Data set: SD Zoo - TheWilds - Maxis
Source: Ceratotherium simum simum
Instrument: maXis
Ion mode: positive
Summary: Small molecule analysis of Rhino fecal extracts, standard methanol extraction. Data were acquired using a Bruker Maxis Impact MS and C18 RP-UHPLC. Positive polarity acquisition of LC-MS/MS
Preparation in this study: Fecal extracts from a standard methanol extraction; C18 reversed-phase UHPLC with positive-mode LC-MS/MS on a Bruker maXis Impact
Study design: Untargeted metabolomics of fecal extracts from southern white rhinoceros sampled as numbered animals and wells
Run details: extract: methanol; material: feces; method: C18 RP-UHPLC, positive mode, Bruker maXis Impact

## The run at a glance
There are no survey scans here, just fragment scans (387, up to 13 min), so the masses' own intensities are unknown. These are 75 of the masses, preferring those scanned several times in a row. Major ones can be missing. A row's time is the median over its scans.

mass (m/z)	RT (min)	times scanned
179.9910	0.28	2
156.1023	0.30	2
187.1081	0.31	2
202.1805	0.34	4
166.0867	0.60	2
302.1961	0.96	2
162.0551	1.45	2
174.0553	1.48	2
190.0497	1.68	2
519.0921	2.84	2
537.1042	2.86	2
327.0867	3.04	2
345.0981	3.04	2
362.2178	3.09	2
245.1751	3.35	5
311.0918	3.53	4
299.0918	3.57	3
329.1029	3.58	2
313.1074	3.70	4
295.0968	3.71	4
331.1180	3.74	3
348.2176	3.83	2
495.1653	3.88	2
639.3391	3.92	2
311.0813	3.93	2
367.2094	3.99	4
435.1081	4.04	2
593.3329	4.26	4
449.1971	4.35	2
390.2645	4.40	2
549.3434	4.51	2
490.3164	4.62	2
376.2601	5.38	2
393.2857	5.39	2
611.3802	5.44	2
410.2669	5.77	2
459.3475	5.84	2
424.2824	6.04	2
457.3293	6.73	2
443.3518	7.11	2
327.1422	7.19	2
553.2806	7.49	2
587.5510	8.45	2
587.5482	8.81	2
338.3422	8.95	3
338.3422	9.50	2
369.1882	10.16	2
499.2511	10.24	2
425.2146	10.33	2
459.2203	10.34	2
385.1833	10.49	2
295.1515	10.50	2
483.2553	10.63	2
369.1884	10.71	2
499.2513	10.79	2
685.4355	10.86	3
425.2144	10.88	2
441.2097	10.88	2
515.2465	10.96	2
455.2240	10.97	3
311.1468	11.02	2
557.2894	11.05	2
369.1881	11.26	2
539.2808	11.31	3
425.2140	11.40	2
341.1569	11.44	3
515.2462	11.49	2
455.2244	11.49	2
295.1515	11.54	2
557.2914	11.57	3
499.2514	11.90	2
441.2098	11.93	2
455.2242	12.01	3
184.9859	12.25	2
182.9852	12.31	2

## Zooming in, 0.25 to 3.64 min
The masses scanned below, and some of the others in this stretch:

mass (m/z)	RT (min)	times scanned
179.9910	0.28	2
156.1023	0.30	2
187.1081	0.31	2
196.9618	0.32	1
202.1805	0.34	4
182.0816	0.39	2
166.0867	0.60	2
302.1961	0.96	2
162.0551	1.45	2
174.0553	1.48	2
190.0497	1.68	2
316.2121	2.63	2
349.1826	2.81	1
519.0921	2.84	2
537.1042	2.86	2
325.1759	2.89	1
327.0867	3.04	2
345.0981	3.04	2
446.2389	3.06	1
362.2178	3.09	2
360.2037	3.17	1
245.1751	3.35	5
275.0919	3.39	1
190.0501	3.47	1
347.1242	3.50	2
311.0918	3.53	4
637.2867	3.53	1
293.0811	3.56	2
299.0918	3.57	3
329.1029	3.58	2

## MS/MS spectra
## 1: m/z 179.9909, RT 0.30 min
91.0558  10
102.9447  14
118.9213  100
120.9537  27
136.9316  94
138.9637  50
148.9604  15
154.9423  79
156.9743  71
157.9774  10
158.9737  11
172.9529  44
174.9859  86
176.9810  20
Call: Likely inorganic or metal-containing ion. (p = 0.80)

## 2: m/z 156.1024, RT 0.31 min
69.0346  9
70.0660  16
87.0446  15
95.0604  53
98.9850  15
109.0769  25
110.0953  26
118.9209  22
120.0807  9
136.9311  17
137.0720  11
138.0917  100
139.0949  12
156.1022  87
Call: Composition C8H14NO2+; not identified further. A better scan would help confirm this.

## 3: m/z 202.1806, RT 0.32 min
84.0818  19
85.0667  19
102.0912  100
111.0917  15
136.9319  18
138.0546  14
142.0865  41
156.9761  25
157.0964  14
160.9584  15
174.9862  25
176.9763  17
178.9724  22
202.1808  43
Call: Ion C11H24NO2+, likely [M+H]+ of C11H23NO2; structure open. Some main peaks are unassigned, so the spectrum may be mixed.

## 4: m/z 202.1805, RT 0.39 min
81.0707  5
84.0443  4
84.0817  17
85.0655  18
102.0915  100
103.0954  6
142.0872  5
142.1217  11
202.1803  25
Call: [M+H]+ of C11H23NO2, probably 4-Hydroxy-1-(2-hydroxyethyl)-2,2,6,6-tetramethylpiperidine, CC1(C)CC(O)CC(C)(C)N1CCO. (p = 0.74). Likely class: Piperidines.
Peaks:
81.0707: C6H9+
84.0443: C4H6NO+
84.0817: C5H10N+ tetrahydropyridinium (piperidine type)
85.0655: C5H9O+
102.0915: C5H12NO+
202.1803: precursor
Structure candidates for C11H23NO2 [M+H]+, most likely first:
4-Hydroxy-1-(2-hydroxyethyl)-2,2,6,6-tetramethylpiperidine, CC1(C)CC(O)CC(C)(C)N1CCO, p=0.74
1-hydroxy-2,2,6-trimethyl-6-propylpiperidin-4-ol, CCCC1(C)CC(O)CC(C)(C)N1O, p=0.03
not listed, p=0.23

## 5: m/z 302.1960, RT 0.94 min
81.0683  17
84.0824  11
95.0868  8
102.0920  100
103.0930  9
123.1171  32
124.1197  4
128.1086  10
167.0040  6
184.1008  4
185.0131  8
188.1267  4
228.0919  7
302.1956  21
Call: Best ion formula, uncertain: C15H28NO5+. A better scan would help confirm this. (p = 0.80).
Peaks:
95.0868: C7H11+
102.0920: C5H12NO+
123.1171: C9H15+
302.1956: precursor

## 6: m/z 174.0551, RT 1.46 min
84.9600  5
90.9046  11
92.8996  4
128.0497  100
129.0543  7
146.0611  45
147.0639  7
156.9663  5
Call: Ion C10H8NO2+, likely [M+H]+ of C10H7NO2; structure open. A better scan would help confirm this. (p = 0.92).
Peaks:
128.0497: C9H6N+
146.0611: C9H8NO+
Structure candidates for C10H7NO2 [M+H]+, most likely first:
2-quinolinecarboxylic acid, O=C(O)c1ccc2ccccc2n1, p=0.42
not listed, p=0.58

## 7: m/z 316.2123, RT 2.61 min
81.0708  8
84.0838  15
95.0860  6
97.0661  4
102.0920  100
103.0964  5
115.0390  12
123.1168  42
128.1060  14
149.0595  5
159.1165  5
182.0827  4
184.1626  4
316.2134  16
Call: Ion C16H30NO5+, likely [M+H]+ of C16H29NO5; structure open. (p = 0.88). Likely class: Fatty Acyls.
Peaks:
81.0708: C6H9+
95.0860: C7H11+
97.0661: C6H9O+
102.0920: C5H12NO+
115.0390: C5H7O3+
123.1168: C9H15+
149.0595: C9H9O2+
159.1165: C12H15+
316.2134: precursor
Structure candidates for C16H29NO5 [M+H]+, most likely first:
COC(=O)CCC(=O)OCCN1C(C)(C)CC(O)CC1(C)C, p=0.11
CC1(C)CC(OC(=O)CCCC(=O)O)CC(C)(C)N1CCO (in silico), p=0.03
COC(=O)CCC(=O)OC1CC(C)(C)N(CCO)C(C)(C)C1 (in silico), p=0.03
not listed, p=0.83

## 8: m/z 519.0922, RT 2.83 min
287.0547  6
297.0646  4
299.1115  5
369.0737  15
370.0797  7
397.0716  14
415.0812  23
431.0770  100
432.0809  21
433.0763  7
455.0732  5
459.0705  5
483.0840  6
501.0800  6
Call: Ion C27H19O11+, likely [M+H]+ of C27H18O11; structure open. (p = 0.81).
Peaks:
287.0547: C15H11O6+
397.0716: C24H13O6+
415.0812: C24H15O7+
431.0770: C24H15O8+
459.0705: C25H15O9+
501.0800: C27H17O10+

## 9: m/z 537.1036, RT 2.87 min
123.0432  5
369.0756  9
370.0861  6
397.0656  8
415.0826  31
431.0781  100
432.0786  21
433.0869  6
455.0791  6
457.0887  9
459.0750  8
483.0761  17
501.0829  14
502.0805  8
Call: Best ion formula, uncertain: C27H21O12+. This ion alone may not settle the call. (p = 0.74).
Peaks:
369.0756: C23H13O5+
415.0826: C24H15O7+
431.0781: C24H15O8+
455.0791: C26H15O8+
459.0750: C25H15O9+
501.0829: C27H17O10+

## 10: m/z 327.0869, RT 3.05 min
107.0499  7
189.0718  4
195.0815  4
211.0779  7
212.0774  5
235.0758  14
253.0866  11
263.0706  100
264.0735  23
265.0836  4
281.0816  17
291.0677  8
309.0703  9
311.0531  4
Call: Ion C18H15O6+, likely [M+H]+ of C18H14O6; structure open. (p = 0.82).
Peaks:
107.0499: C7H7O+
195.0815: C14H11O+
235.0758: C16H11O2+
253.0866: C16H13O3+
263.0706: C17H11O3+
281.0816: C17H13O4+
291.0677: C18H11O4+

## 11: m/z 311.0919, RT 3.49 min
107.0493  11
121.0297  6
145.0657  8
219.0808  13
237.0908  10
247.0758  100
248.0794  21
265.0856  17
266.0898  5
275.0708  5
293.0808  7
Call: Ion C18H15O5+, likely [M+H]+ of C18H14O5; structure open. (p = 0.88).
Peaks:
107.0493: C7H7O+
121.0297: C7H5O2+
145.0657: C10H9O+
219.0808: C16H11O+
237.0908: C16H13O2+
247.0758: C17H11O2+
265.0856: C17H13O3+
275.0708: C18H11O3+
293.0808: C18H13O4+

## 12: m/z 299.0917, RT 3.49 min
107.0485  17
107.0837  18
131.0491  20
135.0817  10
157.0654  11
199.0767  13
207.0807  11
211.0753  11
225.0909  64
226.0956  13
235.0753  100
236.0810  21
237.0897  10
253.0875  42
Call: Ion C17H15O5+, likely [M+H]+ of C17H14O5; structure open. (p = 0.87).
Peaks:
107.0485: C7H7O+
131.0491: C9H7O+
135.0817: C9H11O+
157.0654: C11H9O+
199.0767: C13H11O2+
207.0807: C15H11O+
211.0753: C14H11O2+
225.0909: C15H13O2+
235.0753: C16H11O2+
253.0875: C16H13O3+
Structure candidates for C17H14O5 [M+H]+, most likely first:
O=C1OC(Cc2ccc(O)cc2)C(c2ccc(O)cc2)=C1O, p=0.06
O=C1OCC(Cc2cc(O)cc(O)c2)=C1c1ccc(O)cc1, p=0.04
not listed, p=0.90

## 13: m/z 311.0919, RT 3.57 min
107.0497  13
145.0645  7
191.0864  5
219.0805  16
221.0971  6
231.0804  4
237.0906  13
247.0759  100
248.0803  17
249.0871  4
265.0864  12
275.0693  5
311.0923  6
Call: Ion C18H15O5+, likely [M+H]+ of C18H14O5; structure open. (p = 0.88).
Peaks:
107.0497: C7H7O+
145.0645: C10H9O+
191.0864: C15H11+
219.0805: C16H11O+
221.0971: C16H13O+
231.0804: C17H11O+
237.0906: C16H13O2+
247.0759: C17H11O2+
265.0864: C17H13O3+
275.0693: C18H11O3+
311.0923: precursor

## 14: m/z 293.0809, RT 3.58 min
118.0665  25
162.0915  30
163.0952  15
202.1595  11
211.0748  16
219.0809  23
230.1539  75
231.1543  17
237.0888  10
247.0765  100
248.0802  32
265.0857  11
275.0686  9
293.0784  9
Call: Elutes with scan 11, and together they fit one molecule, C18H14O5, as [M+H]+ there and [M+H-H2O]+ here. So this ion is probably C18H13O4+.

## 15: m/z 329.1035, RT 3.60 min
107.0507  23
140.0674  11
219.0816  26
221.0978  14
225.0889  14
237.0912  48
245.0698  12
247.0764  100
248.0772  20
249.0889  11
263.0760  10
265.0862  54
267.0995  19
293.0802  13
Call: Ion C18H17O6+, likely [M+H]+ of C18H16O6; structure open. A better scan would help confirm this. (p = 0.79).
Peaks:
219.0816: C16H11O+
221.0978: C16H13O+
237.0912: C16H13O2+
247.0764: C17H11O2+
265.0862: C17H13O3+
293.0802: C18H13O4+

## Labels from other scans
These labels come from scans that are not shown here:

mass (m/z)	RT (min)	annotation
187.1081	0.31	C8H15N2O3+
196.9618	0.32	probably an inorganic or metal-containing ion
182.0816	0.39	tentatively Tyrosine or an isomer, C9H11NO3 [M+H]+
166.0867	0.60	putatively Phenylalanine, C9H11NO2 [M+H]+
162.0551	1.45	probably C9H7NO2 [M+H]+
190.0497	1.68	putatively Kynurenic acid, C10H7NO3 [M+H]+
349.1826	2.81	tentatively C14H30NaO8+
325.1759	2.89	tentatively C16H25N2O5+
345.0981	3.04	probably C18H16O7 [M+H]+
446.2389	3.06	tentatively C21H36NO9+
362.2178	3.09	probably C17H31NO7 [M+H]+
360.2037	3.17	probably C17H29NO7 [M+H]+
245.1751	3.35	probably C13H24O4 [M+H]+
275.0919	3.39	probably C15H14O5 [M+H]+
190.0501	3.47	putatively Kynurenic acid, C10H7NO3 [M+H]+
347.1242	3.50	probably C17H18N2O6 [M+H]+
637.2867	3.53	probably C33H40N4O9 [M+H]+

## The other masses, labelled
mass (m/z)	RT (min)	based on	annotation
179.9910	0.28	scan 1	probably an inorganic or metal-containing ion
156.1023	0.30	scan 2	probably C8H14NO2+
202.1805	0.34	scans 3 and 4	likely 4-Hydroxy-1-(2-hydroxyethyl)-2,2,6,6-tetramethylpiperidine, C11H23NO2 [M+H]+, usually a lab contaminant
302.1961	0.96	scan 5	tentatively C15H28NO5+
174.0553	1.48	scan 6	probably C10H7NO2 [M+H]+
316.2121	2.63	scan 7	probably C16H29NO5 [M+H]+
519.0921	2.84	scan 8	probably C27H18O11 [M+H]+
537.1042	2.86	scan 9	tentatively C27H21O12+
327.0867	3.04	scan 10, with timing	probably [M+H-H2O]+ of the molecule that gives 345.0981 (C18H16O7)
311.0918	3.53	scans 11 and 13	probably C18H14O5 [M+H]+
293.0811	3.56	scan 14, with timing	probably [M+H-2H2O]+ of the molecule that gives 329.1029 (C18H16O6)
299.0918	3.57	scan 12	probably C17H14O5 [M+H]+
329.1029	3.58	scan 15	probably C18H16O6 [M+H]+

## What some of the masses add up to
- At 3.04 min, 2 masses probably come from one molecule, C18H16O7: 345.0981 [M+H]+ and 327.0867 [M+H-H2O]+.
- At 3.58 min, 2 masses probably come from one molecule, C18H16O6: 329.1029 [M+H]+ and 293.0811 [M+H-2H2O]+.